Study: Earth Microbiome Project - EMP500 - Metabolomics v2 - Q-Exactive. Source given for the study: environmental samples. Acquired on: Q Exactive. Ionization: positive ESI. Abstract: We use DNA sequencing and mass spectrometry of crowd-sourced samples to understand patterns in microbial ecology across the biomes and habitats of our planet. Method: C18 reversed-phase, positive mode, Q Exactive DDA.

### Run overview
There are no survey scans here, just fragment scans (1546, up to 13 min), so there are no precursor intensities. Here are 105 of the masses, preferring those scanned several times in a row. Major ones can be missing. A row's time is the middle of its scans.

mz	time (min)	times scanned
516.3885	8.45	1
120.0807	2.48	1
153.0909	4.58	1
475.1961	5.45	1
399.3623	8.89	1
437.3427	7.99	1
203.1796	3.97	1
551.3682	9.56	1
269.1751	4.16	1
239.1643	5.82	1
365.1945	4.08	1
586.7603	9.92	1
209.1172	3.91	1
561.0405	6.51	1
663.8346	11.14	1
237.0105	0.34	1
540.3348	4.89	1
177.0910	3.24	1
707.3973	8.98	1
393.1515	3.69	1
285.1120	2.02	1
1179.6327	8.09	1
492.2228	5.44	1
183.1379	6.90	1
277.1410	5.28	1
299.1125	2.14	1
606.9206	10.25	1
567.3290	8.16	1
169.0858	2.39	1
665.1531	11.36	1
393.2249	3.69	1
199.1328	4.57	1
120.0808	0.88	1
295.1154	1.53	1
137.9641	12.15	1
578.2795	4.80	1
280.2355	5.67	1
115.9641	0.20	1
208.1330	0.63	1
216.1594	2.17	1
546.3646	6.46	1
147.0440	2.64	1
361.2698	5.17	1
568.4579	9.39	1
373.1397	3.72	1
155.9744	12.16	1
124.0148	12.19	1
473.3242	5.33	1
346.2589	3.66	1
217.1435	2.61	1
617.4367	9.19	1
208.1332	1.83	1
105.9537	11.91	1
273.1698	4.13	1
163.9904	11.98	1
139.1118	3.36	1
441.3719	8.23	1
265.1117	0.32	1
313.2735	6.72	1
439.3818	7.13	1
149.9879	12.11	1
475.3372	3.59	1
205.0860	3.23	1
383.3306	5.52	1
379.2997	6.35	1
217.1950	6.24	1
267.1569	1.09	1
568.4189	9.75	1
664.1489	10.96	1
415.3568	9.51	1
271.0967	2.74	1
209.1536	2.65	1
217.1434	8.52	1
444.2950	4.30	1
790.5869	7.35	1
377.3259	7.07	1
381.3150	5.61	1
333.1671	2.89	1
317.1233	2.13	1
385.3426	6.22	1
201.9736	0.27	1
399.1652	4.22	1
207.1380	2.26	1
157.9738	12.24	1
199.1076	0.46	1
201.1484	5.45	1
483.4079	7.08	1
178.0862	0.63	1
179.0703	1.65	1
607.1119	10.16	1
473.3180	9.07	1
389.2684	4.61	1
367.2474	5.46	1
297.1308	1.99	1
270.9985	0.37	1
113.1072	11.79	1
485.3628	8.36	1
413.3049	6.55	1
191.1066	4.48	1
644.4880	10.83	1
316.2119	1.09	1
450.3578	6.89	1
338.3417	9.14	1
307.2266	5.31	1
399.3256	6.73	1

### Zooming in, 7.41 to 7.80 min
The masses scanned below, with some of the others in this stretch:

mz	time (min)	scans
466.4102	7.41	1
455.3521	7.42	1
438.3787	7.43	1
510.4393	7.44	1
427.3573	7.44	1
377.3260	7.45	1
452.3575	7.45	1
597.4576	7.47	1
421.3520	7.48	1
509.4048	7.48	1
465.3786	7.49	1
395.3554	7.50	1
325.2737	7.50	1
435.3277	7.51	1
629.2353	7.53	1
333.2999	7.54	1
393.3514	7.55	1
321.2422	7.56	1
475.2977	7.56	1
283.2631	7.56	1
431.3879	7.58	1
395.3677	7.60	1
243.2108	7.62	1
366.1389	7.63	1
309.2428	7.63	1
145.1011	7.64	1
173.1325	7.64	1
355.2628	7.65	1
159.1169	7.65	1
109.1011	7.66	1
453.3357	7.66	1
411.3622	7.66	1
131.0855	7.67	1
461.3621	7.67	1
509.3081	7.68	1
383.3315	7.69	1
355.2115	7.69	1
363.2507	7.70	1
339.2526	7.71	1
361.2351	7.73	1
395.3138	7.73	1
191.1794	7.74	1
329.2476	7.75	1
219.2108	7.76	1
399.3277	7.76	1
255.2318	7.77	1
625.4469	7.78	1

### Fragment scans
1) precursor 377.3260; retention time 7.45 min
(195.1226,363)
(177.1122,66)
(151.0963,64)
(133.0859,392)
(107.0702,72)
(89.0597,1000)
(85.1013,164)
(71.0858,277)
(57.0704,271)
[M+H]+ of C21H44O5; a weak lead is 2-[2-[2-(2-tridecoxyethoxy)ethoxy]ethoxy]ethanol, CCCCCCCCCCCCCOCCOCCOCCOCCO or something close to it. Estimated probability 0.58. Likely class: Organooxygen compounds.
Peaks: m/z 195.1226 C8H19O5+ | m/z 151.0963 C6H15O4+ | m/z 107.0702 C4H11O3+ | m/z 85.1013 C6H13+ | m/z 71.0858 C5H11+ | m/z 57.0704 C4H9+

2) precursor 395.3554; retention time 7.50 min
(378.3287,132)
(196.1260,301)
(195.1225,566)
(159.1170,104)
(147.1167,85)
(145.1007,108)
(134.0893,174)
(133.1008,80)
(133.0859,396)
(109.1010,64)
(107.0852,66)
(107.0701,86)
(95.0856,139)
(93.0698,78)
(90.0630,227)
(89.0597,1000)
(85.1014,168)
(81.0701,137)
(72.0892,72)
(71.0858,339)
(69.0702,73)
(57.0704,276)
Neutral losses: NH3 to 378.3287. By mass alone: 159.1170 C12H15+, 147.1167 C11H15+, 145.1007 C11H13+, 133.1008 C10H13+, 133.0859 C6H13O3+, 109.1010 C8H13+, 107.0852 C8H11+, 107.0701 C4H11O3+, 95.0856 C7H11+, 93.0698 C7H9+, 89.0597 C4H9O2+, 85.1014 C6H13+, 81.0701 C6H9+, 71.0858 C5H11+, 69.0702 C5H9+, 57.0704 C4H9+. Often a marker: 133.0859 (polyethylene glycol unit), 89.0597 (polyethylene glycol unit); isomers are possible.

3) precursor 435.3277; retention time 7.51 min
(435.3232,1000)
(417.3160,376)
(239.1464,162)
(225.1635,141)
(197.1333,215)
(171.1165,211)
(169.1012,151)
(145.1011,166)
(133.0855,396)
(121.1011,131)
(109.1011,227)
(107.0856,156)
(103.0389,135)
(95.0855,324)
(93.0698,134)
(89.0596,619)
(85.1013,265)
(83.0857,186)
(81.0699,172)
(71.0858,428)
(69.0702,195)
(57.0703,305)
Neutral losses: H2O to 417.3160. By mass alone: 171.1165 C13H15+, 169.1012 C13H13+, 145.1011 C11H13+, 133.0855 C6H13O3+, 109.1011 C8H13+, 107.0856 C8H11+, 103.0389 C4H7O3+, 95.0855 C7H11+, 93.0698 C7H9+, 89.0596 C4H9O2+, 85.1013 C6H13+, 83.0857 C6H11+, 81.0699 C6H9+, 71.0858 C5H11+, 69.0702 C5H9+, 57.0703 C4H9+. Often a marker: 133.0855 (polyethylene glycol unit), 89.0596 (polyethylene glycol unit); isomers are possible.

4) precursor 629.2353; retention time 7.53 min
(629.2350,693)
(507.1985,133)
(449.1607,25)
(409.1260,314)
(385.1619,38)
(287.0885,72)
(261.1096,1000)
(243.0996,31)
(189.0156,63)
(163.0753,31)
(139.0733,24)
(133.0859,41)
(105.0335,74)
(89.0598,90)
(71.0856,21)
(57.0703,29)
C34H38NaO10+; most likely C34H38O10 as [M+Na]+. No structure assigned. Estimated probability 0.82.
Peaks: m/z 629.2350 precursor | m/z 507.1985 C27H32NaO8+ | m/z 409.1260 C21H22NaO7+ | m/z 287.0885 C14H16NaO5+ | m/z 261.1096 C13H18NaO4+ | m/z 189.0156 C8H6NaO4+ | m/z 105.0335 C7H5O+

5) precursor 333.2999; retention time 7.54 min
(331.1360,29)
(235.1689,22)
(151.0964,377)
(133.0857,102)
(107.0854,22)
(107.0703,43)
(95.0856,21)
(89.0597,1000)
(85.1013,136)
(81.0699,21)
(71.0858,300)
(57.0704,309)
[M+H]+ of C19H40O4; a weak lead is 2-[2-(2-tridecoxyethoxy)ethoxy]ethanol, CCCCCCCCCCCCCOCCOCCOCCO or something close to it. Estimated probability 0.64. Likely class: Organooxygen compounds.
Peaks: m/z 151.0964 C6H15O4+ | m/z 107.0703 C4H11O3+ | m/z 85.1013 C6H13+ | m/z 71.0858 C5H11+ | m/z 57.0704 C4H9+

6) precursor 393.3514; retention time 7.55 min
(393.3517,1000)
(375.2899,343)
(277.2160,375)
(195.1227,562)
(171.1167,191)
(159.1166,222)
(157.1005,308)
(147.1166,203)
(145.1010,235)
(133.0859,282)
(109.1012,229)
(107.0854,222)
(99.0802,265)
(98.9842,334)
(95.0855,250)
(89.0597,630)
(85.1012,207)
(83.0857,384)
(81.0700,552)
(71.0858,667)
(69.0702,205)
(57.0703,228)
Best ion formula, uncertain: C29H45+. A better scan would help confirm this. Estimated probability 0.85.
Peaks: m/z 393.3517 precursor | m/z 171.1167 C13H15+ | m/z 159.1166 C12H15+ | m/z 157.1005 C12H13+ | m/z 147.1166 C11H15+ | m/z 145.1010 C11H13+ | m/z 109.1012 C8H13+ | m/z 107.0854 C8H11+ | m/z 95.0855 C7H11+ | m/z 85.1012 C6H13+ | m/z 83.0857 C6H11+ | m/z 81.0700 C6H9+ | m/z 71.0858 C5H11+ | m/z 69.0702 C5H9+ | m/z 57.0703 C4H9+

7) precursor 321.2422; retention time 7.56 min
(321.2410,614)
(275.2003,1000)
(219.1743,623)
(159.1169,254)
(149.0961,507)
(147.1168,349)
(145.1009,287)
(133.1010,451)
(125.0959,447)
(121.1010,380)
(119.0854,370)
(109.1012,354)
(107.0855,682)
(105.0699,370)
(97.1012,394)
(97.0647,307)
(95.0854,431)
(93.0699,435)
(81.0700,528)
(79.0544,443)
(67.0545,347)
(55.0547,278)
A weak lead: FA 18:4;O ethyl ester, C20H32O3, [M+H]+. Estimated probability 0.60.
Peaks: m/z 321.2410 precursor | m/z 275.2003 C18H27O2+ (loss of C2H6O) | m/z 219.1743 C15H23O+ | m/z 159.1169 C12H15+ | m/z 149.0961 C10H13O+ | m/z 147.1168 C11H15+ | m/z 145.1009 C11H13+ | m/z 133.1010 C10H13+ | m/z 125.0959 C8H13O+ | m/z 119.0854 C9H11+ | m/z 109.1012 C8H13+ | m/z 107.0855 C8H11+ | m/z 105.0699 C8H9+ | m/z 97.1012 C7H13+ | m/z 97.0647 C6H9O+ | m/z 95.0854 C7H11+ | m/z 93.0699 C7H9+ | m/z 81.0700 C6H9+ | m/z 79.0544 C6H7+ | m/z 67.0545 C5H7+ | m/z 55.0547 C4H7+

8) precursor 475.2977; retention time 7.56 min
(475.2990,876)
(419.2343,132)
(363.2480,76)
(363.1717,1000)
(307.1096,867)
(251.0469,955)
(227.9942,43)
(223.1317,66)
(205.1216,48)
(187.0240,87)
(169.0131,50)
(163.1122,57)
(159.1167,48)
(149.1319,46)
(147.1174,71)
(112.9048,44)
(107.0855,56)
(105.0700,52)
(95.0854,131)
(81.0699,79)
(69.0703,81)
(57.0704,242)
[M+H]+ of C28H43O4P; best candidate, uncertain: bis(2,4-ditert-butylphenyl) hydrogen phosphate, CC(C)(C)c1ccc(OP(=O)(O)Oc2ccc(C(C)(C)C)cc2C(C)(C)C)c(C(C)(C)C)c1. Estimated probability 0.56. Likely class: Organic phosphoric acids and derivatives.
Peaks: m/z 475.2990 precursor | m/z 419.2343 C24H36O4P+ (loss of C4H8) | m/z 363.1717 C20H28O4P+ | m/z 307.1096 C16H20O4P+ | m/z 251.0469 C12H12O4P+ | m/z 163.1122 C11H15O+ | m/z 159.1167 C12H15+ | m/z 149.1319 C11H17+ | m/z 147.1174 C11H15+ | m/z 107.0855 C8H11+ | m/z 105.0700 C8H9+ | m/z 95.0854 C7H11+ | m/z 81.0699 C6H9+ | m/z 69.0703 C5H9+ | m/z 57.0704 C4H9+
Chance of each structure for C28H43O4P [M+H]+: 0.56 bis(2,4-ditert-butylphenyl) hydrogen phosphate, CC(C)(C)c1ccc(OP(=O)(O)Oc2ccc(C(C)(C)C)cc2C(C)(C)C)c(C(C)(C)C)c1 | 0.44 other

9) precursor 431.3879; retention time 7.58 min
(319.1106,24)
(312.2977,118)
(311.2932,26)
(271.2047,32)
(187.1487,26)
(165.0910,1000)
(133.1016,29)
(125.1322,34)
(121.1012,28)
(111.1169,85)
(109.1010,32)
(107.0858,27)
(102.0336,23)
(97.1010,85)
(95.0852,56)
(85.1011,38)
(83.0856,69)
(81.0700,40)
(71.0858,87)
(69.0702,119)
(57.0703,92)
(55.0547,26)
Level 3: C29H50O2 | [M+H]+ | alpha-Tocopherol or isomer | Cc1c(C)c2c(c(C)c1O)CCC(C)(CCCC(C)CCCC(C)CCCC(C)C)O2 The spectrum does not place double bonds or branches. (Lipids and lipid-like molecules / Prenol lipids).
Peaks: m/z 165.0910 C10H13O2+ | m/z 125.1322 C9H17+ | m/z 111.1169 C8H15+ | m/z 97.1010 C7H13+ | m/z 83.0856 C6H11+ | m/z 71.0858 C5H11+ | m/z 57.0703 C4H9+

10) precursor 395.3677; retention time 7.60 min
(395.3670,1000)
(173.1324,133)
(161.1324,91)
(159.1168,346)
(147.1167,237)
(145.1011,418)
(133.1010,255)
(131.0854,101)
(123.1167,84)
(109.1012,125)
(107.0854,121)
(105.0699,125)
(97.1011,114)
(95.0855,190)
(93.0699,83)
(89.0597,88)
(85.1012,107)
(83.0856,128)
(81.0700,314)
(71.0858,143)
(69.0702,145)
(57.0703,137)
C29H47+; most likely C29H50O2 as [M+H-2H2O]+. No structure assigned. Estimated probability 0.86. Likely class: Steroids and steroid derivatives.
Peaks: m/z 395.3670 precursor | m/z 173.1324 C13H17+ | m/z 161.1324 C12H17+ | m/z 159.1168 C12H15+ | m/z 147.1167 C11H15+ | m/z 145.1011 C11H13+ | m/z 133.1010 C10H13+ | m/z 131.0854 C10H11+ | m/z 123.1167 C9H15+ | m/z 109.1012 C8H13+ | m/z 107.0854 C8H11+ | m/z 105.0699 C8H9+ | m/z 97.1011 C7H13+ | m/z 95.0855 C7H11+ | m/z 93.0699 C7H9+ | m/z 85.1012 C6H13+ | m/z 83.0856 C6H11+ | m/z 81.0700 C6H9+ | m/z 71.0858 C5H11+ | m/z 69.0702 C5H9+ | m/z 57.0703 C4H9+

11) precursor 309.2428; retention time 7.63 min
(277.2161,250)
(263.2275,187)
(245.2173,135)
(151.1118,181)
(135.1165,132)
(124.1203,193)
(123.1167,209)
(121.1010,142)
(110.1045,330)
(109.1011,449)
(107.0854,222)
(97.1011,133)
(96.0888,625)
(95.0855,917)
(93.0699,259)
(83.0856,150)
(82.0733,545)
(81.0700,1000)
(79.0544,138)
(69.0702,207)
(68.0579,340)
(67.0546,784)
A weak lead: FA 18:3;O methyl ester, C19H32O3, [M+H]+. Estimated probability 0.51.
Peaks: m/z 277.2161 C18H29O2+ (loss of CH4O) | m/z 151.1118 C10H15O+ | m/z 135.1165 C10H15+ | m/z 123.1167 C9H15+ | m/z 109.1011 C8H13+ | m/z 107.0854 C8H11+ | m/z 97.1011 C7H13+ | m/z 95.0855 C7H11+ | m/z 93.0699 C7H9+ | m/z 83.0856 C6H11+ | m/z 81.0700 C6H9+ | m/z 79.0544 C6H7+ | m/z 69.0702 C5H9+ | m/z 67.0546 C5H7+

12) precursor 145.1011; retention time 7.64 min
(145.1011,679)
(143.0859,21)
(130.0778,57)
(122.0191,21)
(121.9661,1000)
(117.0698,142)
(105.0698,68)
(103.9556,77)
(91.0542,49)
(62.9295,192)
Composition C11H13+; not identified further. A better scan would help confirm this. Some main peaks are unassigned, so the spectrum may be mixed.

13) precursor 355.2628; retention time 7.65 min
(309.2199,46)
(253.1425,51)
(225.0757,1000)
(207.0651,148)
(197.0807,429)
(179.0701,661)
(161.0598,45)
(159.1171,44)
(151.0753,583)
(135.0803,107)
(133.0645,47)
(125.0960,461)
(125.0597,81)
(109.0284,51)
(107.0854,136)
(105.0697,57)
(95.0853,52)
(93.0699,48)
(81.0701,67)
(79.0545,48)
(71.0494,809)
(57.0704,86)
Composition C24H35O2+; not identified further. A better scan would help confirm this.

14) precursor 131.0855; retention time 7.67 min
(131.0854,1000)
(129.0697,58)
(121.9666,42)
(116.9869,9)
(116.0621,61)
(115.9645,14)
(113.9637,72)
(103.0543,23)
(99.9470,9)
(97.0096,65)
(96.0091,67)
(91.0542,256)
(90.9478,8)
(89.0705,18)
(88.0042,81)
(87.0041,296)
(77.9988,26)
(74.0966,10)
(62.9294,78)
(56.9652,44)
Composition C10H11+; not identified further.

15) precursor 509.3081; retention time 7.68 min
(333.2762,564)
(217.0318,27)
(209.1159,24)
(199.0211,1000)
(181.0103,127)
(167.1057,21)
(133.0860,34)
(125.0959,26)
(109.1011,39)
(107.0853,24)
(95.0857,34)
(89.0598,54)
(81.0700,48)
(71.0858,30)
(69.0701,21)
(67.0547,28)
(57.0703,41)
Best ion formula, uncertain: C26H46NaO8+. This ion alone may not settle the call. Estimated probability 0.74.
Peaks: m/z 333.2762 C20H38NaO2+ | m/z 199.0211 C6H8NaO6+ | m/z 181.0103 C6H6NaO5+ | m/z 89.0598 C4H9O2+ | m/z 81.0700 C6H9+ | m/z 57.0703 C4H9+

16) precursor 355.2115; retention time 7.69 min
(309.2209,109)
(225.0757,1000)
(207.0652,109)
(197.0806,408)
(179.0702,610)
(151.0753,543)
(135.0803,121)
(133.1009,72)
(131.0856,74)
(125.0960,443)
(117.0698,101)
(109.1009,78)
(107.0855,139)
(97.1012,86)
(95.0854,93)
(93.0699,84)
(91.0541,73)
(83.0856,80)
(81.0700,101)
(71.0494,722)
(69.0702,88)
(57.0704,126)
C19H31O6+; most likely C19H30O6 as [M+H]+. No structure assigned. Estimated probability 0.80.
Peaks: m/z 225.0757 C11H13O5+ | m/z 197.0806 C10H13O4+ | m/z 179.0702 C10H11O3+ | m/z 151.0753 C9H11O2+ | m/z 135.0803 C9H11O+ | m/z 133.1009 C10H13+ | m/z 131.0856 C10H11+ | m/z 125.0960 C8H13O+ | m/z 117.0698 C9H9+ | m/z 109.1009 C8H13+ | m/z 107.0855 C8H11+ | m/z 97.1012 C7H13+ | m/z 95.0854 C7H11+ | m/z 93.0699 C7H9+ | m/z 91.0541 C7H7+ | m/z 83.0856 C6H11+ | m/z 81.0700 C6H9+ | m/z 71.0494 C4H7O+ | m/z 69.0702 C5H9+ | m/z 57.0704 C4H9+

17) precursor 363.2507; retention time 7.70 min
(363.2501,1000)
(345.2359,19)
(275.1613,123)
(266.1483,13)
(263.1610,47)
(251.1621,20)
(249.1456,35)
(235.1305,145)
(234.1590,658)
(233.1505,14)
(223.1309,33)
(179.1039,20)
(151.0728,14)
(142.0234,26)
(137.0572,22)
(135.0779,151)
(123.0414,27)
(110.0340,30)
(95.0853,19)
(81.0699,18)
C20H36NaO4+; most likely C20H36O4 as [M+Na]+. No structure assigned. Estimated probability 0.89.
Peaks: m/z 363.2501 precursor | m/z 275.1613 C15H24NaO3+ (loss of C5H12O) | m/z 263.1610 C14H24NaO3+ | m/z 249.1456 C13H22NaO3+ | m/z 235.1305 C12H20NaO3+ | m/z 223.1309 C11H20NaO3+ | m/z 135.0779 C7H12NaO+ | m/z 123.0414 C5H8NaO2+

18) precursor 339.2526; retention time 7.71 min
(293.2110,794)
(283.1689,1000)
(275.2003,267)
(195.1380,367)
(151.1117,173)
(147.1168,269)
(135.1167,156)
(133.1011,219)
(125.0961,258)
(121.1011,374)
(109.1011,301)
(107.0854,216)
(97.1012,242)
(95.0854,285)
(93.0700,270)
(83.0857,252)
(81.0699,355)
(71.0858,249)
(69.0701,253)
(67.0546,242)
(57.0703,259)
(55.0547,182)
C20H35O4+; most likely C20H34O4 as [M+H]+. No structure assigned. A better scan would help confirm this. Estimated probability 0.81.
Peaks: m/z 293.2110 C18H29O3+ (loss of C2H6O) | m/z 275.2003 C18H27O2+ | m/z 195.1380 C12H19O2+ | m/z 151.1117 C10H15O+ | m/z 147.1168 C11H15+ | m/z 135.1167 C10H15+ | m/z 133.1011 C10H13+ | m/z 125.0961 C8H13O+ | m/z 109.1011 C8H13+ | m/z 107.0854 C8H11+ | m/z 97.1012 C7H13+ | m/z 95.0854 C7H11+ | m/z 93.0700 C7H9+ | m/z 83.0857 C6H11+ | m/z 81.0699 C6H9+ | m/z 71.0858 C5H11+ | m/z 69.0701 C5H9+ | m/z 67.0546 C5H7+ | m/z 57.0703 C4H9+ | m/z 55.0547 C4H7+

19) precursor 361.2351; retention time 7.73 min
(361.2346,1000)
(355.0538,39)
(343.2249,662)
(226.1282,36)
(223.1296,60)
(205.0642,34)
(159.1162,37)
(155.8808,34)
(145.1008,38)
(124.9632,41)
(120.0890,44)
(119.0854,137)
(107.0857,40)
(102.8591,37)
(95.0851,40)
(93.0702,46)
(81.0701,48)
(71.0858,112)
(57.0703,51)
Comes out with scan 18, and the two masses fit one molecule, C20H34O4, as [M+H]+ there and [M+Na]+ here. That would make the ion C20H34NaO4+.
Peaks: m/z 361.2346 precursor | m/z 343.2249 C20H32NaO3+ (loss of H2O) | m/z 223.1296 C11H20NaO3+ | m/z 159.1162 C12H15+ | m/z 145.1008 C11H13+ | m/z 119.0854 C9H11+ | m/z 107.0857 C8H11+ | m/z 95.0851 C7H11+ | m/z 93.0702 C7H9+ | m/z 81.0701 C6H9+ | m/z 71.0858 C5H11+ | m/z 57.0703 C4H9+

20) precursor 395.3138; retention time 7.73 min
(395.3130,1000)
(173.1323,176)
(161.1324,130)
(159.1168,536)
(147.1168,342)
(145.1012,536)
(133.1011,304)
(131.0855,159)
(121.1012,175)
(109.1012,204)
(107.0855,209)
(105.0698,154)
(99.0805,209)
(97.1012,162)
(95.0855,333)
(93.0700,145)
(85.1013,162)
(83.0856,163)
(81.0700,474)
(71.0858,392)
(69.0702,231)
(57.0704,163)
Best ion formula, uncertain: C27H40NO+. The selected precursor is its M+1 isotope peak. Estimated probability 0.74.

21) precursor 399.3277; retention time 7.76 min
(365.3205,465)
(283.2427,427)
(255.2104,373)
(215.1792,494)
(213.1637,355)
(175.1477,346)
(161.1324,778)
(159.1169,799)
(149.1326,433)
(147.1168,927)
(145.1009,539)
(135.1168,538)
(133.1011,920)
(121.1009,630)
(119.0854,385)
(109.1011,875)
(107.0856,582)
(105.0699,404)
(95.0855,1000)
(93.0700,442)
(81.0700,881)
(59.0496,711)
Best ion formula, uncertain: C27H43O2+. Estimated probability 0.80.
Peaks: m/z 283.2427 C21H31+ | m/z 255.2104 C19H27+ | m/z 215.1792 C16H23+ | m/z 213.1637 C16H21+ | m/z 175.1477 C13H19+ | m/z 161.1324 C12H17+ | m/z 159.1169 C12H15+ | m/z 149.1326 C11H17+ | m/z 147.1168 C11H15+ | m/z 145.1009 C11H13+ | m/z 135.1168 C10H15+ | m/z 133.1011 C10H13+ | m/z 119.0854 C9H11+ | m/z 109.1011 C8H13+ | m/z 107.0856 C8H11+ | m/z 105.0699 C8H9+ | m/z 95.0855 C7H11+ | m/z 93.0700 C7H9+ | m/z 81.0700 C6H9+ | m/z 59.0496 C3H7O+

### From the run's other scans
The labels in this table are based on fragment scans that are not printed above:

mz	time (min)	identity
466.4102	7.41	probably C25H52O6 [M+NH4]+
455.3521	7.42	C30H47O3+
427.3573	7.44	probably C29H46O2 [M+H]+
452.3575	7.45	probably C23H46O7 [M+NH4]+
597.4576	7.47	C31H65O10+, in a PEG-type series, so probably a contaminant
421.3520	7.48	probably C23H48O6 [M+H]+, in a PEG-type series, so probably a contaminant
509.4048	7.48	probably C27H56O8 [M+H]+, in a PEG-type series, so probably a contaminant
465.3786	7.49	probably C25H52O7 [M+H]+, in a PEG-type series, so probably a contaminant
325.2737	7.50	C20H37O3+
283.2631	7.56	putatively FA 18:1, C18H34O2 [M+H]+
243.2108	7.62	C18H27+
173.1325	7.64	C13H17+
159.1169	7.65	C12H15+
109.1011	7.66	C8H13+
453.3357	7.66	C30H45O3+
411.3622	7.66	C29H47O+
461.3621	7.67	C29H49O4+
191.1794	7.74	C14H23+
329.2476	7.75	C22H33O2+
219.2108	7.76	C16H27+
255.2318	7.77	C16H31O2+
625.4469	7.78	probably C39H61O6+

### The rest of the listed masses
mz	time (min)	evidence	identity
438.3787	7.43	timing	probably [M+NH4]+ of the molecule that gives 421.3520 (C23H48O6), in a PEG-type series, so probably a contaminant
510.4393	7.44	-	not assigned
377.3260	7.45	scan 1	tentatively 2-[2-[2-(2-tridecoxyethoxy)ethoxy]ethoxy]ethanol or an isomer, C21H44O5 [M+H]+, usually a lab contaminant
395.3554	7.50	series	probably an ethoxylated polymer, one of a series 44.026 Da apart in neutral mass
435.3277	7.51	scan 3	not assigned
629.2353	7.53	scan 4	probably C34H38O10 [M+Na]+
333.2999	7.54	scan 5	tentatively 2-[2-(2-tridecoxyethoxy)ethoxy]ethanol or an isomer, C19H40O4 [M+H]+, usually a lab contaminant
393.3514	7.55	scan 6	tentatively C29H45+
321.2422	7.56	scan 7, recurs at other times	tentatively FA 18:4;O ethyl ester, C20H32O3 [M+H]+ (perhaps background, or a peak's tail)
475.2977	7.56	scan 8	tentatively bis(2,4-ditert-butylphenyl) hydrogen phosphate, C28H43O4P [M+H]+, usually a lab contaminant
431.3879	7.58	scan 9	tentatively alpha-Tocopherol or an isomer, C29H50O2 [M+H]+
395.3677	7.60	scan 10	probably C29H50O2 [M+H-2H2O]+
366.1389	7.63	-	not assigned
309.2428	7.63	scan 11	tentatively FA 18:3;O methyl ester, C19H32O3 [M+H]+
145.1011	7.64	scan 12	probably C11H13+ (the spectrum may be mixed)
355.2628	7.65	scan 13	probably C24H35O2+
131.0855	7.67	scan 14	probably C10H11+
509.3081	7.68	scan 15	tentatively C26H46NaO8+
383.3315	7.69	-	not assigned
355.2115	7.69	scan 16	probably C19H30O6 [M+H]+
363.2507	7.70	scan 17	probably C20H36O4 [M+Na]+
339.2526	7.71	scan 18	probably C20H34O4 [M+H]+
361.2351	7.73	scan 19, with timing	probably [M+Na]+ of the molecule that gives 339.2526 (C20H34O4)
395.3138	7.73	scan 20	perhaps an isotope peak of C27H40NO+
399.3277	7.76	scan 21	tentatively C27H43O2+

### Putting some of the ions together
- At 7.48 min, 2 masses probably come from one molecule, C23H48O6, in a PEG-type series, so probably a contaminant: 421.3520 [M+H]+ and 438.3787 [M+NH4]+.
- At 7.71 min, 2 masses probably come from one molecule, C20H34O4: 339.2526 [M+H]+ and 361.2351 [M+Na]+.